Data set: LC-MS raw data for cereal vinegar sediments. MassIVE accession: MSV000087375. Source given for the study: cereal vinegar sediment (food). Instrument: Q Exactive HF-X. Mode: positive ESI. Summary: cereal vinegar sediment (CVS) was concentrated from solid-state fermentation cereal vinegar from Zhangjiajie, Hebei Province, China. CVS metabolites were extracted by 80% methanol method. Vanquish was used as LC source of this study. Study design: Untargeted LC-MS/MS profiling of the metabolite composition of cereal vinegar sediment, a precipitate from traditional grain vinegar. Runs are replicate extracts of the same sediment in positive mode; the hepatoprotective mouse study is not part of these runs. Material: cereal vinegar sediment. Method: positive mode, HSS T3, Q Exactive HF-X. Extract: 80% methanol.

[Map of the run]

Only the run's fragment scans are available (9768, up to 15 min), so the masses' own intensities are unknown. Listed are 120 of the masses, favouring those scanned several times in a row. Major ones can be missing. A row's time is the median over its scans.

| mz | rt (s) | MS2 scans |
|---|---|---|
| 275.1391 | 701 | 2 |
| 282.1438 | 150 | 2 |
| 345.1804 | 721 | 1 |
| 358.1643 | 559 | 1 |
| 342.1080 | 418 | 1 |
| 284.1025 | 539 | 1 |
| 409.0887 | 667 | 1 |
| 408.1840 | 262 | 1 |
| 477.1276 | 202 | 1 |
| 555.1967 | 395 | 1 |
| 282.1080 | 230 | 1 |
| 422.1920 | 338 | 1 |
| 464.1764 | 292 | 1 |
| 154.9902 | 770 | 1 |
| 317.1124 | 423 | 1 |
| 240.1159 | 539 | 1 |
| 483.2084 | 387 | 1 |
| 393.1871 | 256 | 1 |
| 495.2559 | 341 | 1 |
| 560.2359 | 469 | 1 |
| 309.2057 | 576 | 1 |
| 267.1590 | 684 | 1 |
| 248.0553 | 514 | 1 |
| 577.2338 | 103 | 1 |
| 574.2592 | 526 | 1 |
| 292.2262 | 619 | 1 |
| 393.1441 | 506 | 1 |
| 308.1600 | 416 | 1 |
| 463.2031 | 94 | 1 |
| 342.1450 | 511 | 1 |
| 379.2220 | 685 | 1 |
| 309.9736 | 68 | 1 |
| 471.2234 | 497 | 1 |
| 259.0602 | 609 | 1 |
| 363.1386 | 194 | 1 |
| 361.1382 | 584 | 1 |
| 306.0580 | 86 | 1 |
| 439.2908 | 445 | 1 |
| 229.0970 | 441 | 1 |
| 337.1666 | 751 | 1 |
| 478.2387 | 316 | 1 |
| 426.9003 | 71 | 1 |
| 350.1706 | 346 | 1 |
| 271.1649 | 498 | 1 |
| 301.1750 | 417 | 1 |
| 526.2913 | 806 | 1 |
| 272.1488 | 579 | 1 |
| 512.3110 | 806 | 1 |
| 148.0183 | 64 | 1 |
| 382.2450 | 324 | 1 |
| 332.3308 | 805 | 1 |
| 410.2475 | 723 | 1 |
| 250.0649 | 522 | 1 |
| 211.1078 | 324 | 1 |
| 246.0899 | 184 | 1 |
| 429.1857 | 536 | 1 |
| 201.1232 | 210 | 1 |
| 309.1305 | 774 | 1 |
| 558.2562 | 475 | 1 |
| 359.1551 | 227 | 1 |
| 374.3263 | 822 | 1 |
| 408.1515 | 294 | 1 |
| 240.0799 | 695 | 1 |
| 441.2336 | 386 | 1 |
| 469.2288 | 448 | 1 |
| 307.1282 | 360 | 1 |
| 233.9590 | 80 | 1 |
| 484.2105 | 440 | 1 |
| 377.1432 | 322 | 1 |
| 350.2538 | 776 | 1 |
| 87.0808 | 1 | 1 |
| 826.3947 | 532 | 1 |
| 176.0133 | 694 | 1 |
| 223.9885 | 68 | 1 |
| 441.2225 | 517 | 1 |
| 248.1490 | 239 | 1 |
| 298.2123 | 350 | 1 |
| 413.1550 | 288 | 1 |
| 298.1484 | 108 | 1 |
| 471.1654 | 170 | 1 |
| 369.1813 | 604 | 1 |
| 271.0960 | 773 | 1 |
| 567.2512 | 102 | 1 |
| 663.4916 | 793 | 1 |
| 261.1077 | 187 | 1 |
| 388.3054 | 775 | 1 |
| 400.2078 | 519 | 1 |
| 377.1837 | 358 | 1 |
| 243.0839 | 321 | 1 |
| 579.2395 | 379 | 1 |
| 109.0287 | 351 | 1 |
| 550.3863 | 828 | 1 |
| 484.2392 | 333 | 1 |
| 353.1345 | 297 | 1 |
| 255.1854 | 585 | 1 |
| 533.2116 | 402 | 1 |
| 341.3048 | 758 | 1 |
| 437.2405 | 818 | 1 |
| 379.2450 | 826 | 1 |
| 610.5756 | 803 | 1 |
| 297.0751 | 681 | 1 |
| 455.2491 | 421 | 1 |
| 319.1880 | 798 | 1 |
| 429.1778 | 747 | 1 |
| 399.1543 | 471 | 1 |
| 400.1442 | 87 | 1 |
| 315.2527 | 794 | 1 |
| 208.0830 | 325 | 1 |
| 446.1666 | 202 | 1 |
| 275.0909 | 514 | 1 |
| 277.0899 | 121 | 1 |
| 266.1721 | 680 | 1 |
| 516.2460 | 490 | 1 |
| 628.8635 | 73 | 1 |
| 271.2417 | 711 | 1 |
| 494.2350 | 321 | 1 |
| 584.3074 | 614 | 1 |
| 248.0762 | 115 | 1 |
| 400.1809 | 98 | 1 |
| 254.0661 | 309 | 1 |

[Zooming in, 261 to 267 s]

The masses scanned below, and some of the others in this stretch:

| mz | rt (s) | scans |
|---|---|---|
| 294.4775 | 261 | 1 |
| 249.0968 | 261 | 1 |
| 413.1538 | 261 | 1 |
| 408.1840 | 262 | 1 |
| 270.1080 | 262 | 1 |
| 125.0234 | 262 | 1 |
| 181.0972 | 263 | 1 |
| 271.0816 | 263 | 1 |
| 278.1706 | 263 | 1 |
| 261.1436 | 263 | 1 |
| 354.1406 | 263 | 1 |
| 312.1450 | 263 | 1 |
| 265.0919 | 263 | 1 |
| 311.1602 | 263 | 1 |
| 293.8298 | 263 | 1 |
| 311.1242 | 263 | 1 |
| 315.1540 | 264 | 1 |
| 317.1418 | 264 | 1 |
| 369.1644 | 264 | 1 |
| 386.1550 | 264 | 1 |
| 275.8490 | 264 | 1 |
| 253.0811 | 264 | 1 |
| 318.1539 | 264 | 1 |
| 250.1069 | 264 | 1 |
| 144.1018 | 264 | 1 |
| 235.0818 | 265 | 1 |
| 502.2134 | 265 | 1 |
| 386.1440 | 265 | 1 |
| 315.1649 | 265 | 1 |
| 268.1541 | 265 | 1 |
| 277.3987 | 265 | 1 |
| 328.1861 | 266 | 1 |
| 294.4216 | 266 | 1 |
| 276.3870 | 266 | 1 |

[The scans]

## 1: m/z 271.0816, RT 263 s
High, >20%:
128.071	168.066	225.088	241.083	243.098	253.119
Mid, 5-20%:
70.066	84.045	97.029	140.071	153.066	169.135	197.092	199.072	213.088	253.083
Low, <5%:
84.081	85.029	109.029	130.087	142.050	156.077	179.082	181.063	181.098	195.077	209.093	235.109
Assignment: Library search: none. No formula scored well. Small ions: 168.066 C8H10NO3+, 153.066 C7H9N2O2+, 140.071 C7H10NO2+, 128.071 C6H10NO2+, 97.029 C5H5O2+, 84.045 C4H6NO+, 70.066 C4H8N+.

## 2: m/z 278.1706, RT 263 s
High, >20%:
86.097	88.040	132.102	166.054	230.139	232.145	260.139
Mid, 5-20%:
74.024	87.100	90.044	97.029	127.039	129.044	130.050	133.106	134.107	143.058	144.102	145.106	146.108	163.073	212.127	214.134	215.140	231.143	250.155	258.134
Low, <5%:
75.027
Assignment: Ion formula C11H24N3O5+; adduct and structure open. Another ion of the same compound would help confirm this. Much of the strong signal is not assigned to this ion.

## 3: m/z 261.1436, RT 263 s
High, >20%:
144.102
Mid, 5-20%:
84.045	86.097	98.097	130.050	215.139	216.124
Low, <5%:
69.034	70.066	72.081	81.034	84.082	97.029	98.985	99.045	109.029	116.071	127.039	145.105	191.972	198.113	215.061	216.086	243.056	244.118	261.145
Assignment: Likely formula C11H20N2O5 ([M+H]+, ion C11H21N2O5+).
Fragment ions:
- 261.145 = precursor
- 216.124 = C10H18NO4+ (loss of CH3NO)
- 215.139 = C10H19N2O3+ (loss of CH2O2)
- 144.102 = C7H14NO2+
- 130.050 = C5H8NO3+
- 98.097 = C6H12N+
- 86.097 = C5H12N+
- 84.045 = C4H6NO+

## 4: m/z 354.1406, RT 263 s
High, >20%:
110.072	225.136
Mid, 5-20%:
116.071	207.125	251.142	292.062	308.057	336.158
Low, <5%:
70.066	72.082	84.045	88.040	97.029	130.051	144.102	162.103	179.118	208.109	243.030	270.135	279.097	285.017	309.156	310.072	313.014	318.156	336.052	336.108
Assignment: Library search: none. Candidate ion formulas, none certain: C14H20N5O6+, score 0.35. Small ions: 116.071 C5H10NO2+, 110.072 C5H8N3+.

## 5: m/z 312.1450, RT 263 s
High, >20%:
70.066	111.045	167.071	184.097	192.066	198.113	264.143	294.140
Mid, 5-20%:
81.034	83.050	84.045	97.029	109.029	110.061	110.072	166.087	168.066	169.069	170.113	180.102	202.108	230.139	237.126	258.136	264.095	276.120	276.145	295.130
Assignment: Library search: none. No formula scored well. Mass differences fit CH4S to 264.143. Small ions: 111.045 C6H7O2+, 110.072 C5H8N3+, 110.061 C6H8NO+, 109.029 C6H5O2+, 97.029 C5H5O2+, 84.045 C4H6NO+, 83.050 C5H7O+, 81.034 C5H5O+.

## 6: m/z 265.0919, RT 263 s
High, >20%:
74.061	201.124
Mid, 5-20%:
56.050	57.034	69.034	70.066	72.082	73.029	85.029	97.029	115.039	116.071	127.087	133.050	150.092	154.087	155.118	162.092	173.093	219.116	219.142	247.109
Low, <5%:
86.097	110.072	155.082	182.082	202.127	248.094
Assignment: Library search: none. No formula scored well. Small ions: 173.093 C7H13N2O3+, 154.087 C8H12NO2+, 133.050 C5H9O4+, 127.087 C6H11N2O+, 116.071 C5H10NO2+, 115.039 C5H7O3+, 97.029 C5H5O2+, 85.029 C4H5O2+, 74.061 C3H8NO+, 73.029 C3H5O2+, 72.082 C4H10N+, 69.034 C4H5O+.

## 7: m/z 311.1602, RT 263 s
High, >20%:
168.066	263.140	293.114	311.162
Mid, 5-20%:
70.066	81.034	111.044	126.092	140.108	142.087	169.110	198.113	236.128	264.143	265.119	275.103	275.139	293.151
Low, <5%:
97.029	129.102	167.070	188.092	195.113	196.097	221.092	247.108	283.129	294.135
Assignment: Tentative composition C15H23N2O5+. Another ion of the same compound would help confirm this.
Fragment ions:
- 311.162 = precursor
- 293.151 = C15H21N2O4+ (loss of H2O)
- 265.119 = C13H17N2O4+ (loss of C2H6O)
- 263.140 = C14H19N2O3+ (loss of CH4O2)
- 236.128 = C13H18NO3+ (loss of C2H5NO2)
- 198.113 = C10H16NO3+
- 168.066 = C8H10NO3+
- 142.087 = C7H12NO2+
- 140.108 = C8H14NO+
- 126.092 = C7H12NO+
- 111.044 = C6H7O2+
- 81.034 = C5H5O+
- 70.066 = C4H8N+

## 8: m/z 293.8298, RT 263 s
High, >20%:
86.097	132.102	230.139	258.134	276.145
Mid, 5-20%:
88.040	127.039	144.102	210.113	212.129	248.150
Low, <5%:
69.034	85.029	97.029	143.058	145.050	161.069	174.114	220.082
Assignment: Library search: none. No formula scored well. Small ions: 88.040 C3H6NO2+, 86.097 C5H12N+.

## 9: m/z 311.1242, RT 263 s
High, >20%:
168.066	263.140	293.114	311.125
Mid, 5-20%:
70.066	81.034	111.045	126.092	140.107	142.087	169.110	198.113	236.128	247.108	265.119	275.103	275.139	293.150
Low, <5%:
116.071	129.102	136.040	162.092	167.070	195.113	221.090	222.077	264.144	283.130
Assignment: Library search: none. Candidate ion formulas, none certain: C14H19N2O6+, score 0.81. If right, neutral C14H18N2O6, [M+H]+. Assuming C14H19N2O6+: assigned ions: 293.114 C14H17N2O5+, 275.103 C14H15N2O4+, 265.119 C13H17N2O4+, 247.108 C13H15N2O3+, 236.128 C13H18NO3+, 198.113 C10H16NO3+, 168.066 C8H10NO3+, 142.087 C7H12NO2+, 140.107 C8H14NO+, 126.092 C7H12NO+, 111.045 C6H7O2+, 81.034 C5H5O+, 70.066 C4H8N+.

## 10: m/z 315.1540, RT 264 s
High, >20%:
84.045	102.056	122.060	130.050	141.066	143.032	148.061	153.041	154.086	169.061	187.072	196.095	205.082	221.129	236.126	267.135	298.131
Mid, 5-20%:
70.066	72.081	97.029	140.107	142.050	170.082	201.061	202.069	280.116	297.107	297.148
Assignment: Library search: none. Candidate ion formulas, none certain: C14H23N2O6+, score 0.73. If right, neutral C14H22N2O6, [M+H]+. Assuming C14H23N2O6+: assigned ions: 267.135 C13H19N2O4+, 221.129 C12H17N2O2+, 205.082 C7H13N2O5+, 187.072 C7H11N2O4+, 170.082 C8H12NO3+, 169.061 C7H9N2O3+, 148.061 C5H10NO4+, 142.050 C6H8NO3+, 141.066 C6H9N2O2+, 140.107 C8H14NO+, 130.050 C5H8NO3+, 122.060 C7H8NO+, 102.056 C4H8NO2+, 97.029 C5H5O2+, 84.045 C4H6NO+, 72.081 C4H10N+, 70.066 C4H8N+.

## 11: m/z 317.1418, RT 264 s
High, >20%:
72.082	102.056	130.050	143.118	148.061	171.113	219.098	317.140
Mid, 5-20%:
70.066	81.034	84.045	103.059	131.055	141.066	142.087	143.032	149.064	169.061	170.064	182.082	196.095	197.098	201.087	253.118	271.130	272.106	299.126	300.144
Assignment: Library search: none. No formula scored well. Small ions: 148.061 C5H10NO4+, 130.050 C5H8NO3+, 102.056 C4H8NO2+, 84.045 C4H6NO+, 81.034 C5H5O+, 72.082 C4H10N+, 70.066 C4H8N+.

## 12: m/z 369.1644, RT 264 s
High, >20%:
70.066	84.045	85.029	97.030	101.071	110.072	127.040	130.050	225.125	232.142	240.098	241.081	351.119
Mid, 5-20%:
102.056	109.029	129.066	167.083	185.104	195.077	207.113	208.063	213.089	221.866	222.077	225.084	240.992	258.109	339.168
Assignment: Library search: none. No formula scored well. Mass differences fit C6H10O5 to 207.113. Small ions: 167.083 C8H11N2O2+, 130.050 C5H8NO3+, 129.066 C5H9N2O2+, 127.040 C6H7O3+, 109.029 C6H5O2+, 102.056 C4H8NO2+, 101.071 C4H9N2O+, 85.029 C4H5O2+, 84.045 C4H6NO+.

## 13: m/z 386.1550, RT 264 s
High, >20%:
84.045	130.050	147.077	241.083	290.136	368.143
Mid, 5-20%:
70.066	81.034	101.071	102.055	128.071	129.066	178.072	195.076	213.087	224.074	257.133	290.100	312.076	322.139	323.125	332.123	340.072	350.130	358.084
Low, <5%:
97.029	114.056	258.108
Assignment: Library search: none. Candidate ion formulas, none certain: C16H24N3O8+, score 0.62. Assuming C16H24N3O8+: fragments: 323.125 C15H19N2O6+, 290.136 C11H20N3O6+, 290.100 C10H16N3O7+, 241.083 C10H13N2O5+, 213.087 C9H13N2O4+, 178.072 C6H12NO5+, 147.077 C5H11N2O3+, 130.050 C5H8NO3+, 129.066 C5H9N2O2+, 128.071 C6H10NO2+, 114.056 C5H8NO2+, 102.055 C4H8NO2+, 101.071 C4H9N2O+, 97.029 C5H5O2+, 84.045 C4H6NO+, 81.034 C5H5O+, 70.066 C4H8N+.

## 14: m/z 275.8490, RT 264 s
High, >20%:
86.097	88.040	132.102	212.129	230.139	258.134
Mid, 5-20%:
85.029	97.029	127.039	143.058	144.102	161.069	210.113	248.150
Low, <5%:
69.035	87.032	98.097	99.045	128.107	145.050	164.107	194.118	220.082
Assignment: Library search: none. No formula scored well.

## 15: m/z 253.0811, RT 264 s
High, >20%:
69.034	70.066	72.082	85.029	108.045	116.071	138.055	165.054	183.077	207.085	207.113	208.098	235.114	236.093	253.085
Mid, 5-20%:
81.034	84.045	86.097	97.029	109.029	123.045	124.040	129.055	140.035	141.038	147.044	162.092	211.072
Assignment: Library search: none. No formula scored well. Mass differences fit C2H2O to 211.072, C5H7NO3 to 124.040. Small ions: 140.035 C6H6NO3+, 138.055 C7H8NO2+, 129.055 C6H9O3+, 124.040 C6H6NO2+, 123.045 C7H7O2+, 116.071 C5H10NO2+, 109.029 C6H5O2+, 108.045 C6H6NO+, 97.029 C5H5O2+, 86.097 C5H12N+, 84.045 C4H6NO+, 81.034 C5H5O+, 72.082 C4H10N+.

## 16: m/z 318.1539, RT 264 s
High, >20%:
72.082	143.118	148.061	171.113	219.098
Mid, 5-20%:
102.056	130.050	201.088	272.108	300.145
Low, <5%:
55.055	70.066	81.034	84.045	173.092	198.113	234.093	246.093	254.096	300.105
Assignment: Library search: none. No formula scored well. Small ions: 171.113 C8H15N2O2+, 148.061 C5H10NO4+, 143.118 C7H15N2O+, 130.050 C5H8NO3+, 102.056 C4H8NO2+, 72.082 C4H10N+.

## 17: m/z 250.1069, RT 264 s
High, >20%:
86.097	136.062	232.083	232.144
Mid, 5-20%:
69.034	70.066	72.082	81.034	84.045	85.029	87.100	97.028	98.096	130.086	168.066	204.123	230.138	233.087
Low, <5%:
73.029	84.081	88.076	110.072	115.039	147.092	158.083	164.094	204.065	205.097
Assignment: Tentative composition C13H16NO4+. Another ion of the same compound would help confirm this.

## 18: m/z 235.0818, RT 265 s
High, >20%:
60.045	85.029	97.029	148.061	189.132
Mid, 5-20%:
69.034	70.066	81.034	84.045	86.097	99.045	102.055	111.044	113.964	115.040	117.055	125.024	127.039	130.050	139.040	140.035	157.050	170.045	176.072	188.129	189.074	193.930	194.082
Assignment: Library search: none. No formula scored well. Small ions: 170.045 C7H8NO4+, 157.050 C7H9O4+, 140.035 C6H6NO3+, 130.050 C5H8NO3+, 127.039 C6H7O3+, 117.055 C5H9O3+, 115.040 C5H7O3+, 111.044 C6H7O2+, 102.055 C4H8NO2+, 99.045 C5H7O2+, 97.029 C5H5O2+, 84.045 C4H6NO+, 81.034 C5H5O+, 70.066 C4H8N+, 69.034 C4H5O+.

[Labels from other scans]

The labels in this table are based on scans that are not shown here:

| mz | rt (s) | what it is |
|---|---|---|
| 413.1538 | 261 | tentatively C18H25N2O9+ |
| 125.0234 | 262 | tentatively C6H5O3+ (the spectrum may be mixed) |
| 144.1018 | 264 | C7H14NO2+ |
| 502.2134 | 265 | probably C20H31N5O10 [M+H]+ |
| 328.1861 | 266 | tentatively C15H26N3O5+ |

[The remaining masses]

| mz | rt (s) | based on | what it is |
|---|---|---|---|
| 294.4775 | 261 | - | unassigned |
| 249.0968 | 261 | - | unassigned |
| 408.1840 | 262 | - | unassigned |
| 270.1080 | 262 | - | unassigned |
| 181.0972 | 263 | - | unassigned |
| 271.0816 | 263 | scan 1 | unassigned |
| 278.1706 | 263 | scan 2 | probably C11H24N3O5+ (the spectrum may be mixed) |
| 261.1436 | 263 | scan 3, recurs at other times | probably C11H20N2O5 [M+H]+ (perhaps background, or a peak's tail) |
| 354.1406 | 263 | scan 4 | unassigned |
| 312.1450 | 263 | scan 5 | unassigned |
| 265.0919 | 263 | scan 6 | unassigned |
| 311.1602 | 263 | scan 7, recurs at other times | tentatively C15H23N2O5+ (perhaps background, or a peak's tail) |
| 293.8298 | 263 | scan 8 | unassigned |
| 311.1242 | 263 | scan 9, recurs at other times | unassigned (perhaps background, or a peak's tail) |
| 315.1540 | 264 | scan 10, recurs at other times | unassigned (perhaps background, or a peak's tail) |
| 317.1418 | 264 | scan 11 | unassigned |
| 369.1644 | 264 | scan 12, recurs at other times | unassigned (perhaps background, or a peak's tail) |
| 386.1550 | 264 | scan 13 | unassigned |
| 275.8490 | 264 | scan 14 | unassigned |
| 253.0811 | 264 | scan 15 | unassigned |
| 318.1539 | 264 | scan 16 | unassigned |
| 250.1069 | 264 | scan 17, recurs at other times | tentatively C13H16NO4+ (perhaps background, or a peak's tail) |
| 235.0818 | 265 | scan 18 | unassigned |
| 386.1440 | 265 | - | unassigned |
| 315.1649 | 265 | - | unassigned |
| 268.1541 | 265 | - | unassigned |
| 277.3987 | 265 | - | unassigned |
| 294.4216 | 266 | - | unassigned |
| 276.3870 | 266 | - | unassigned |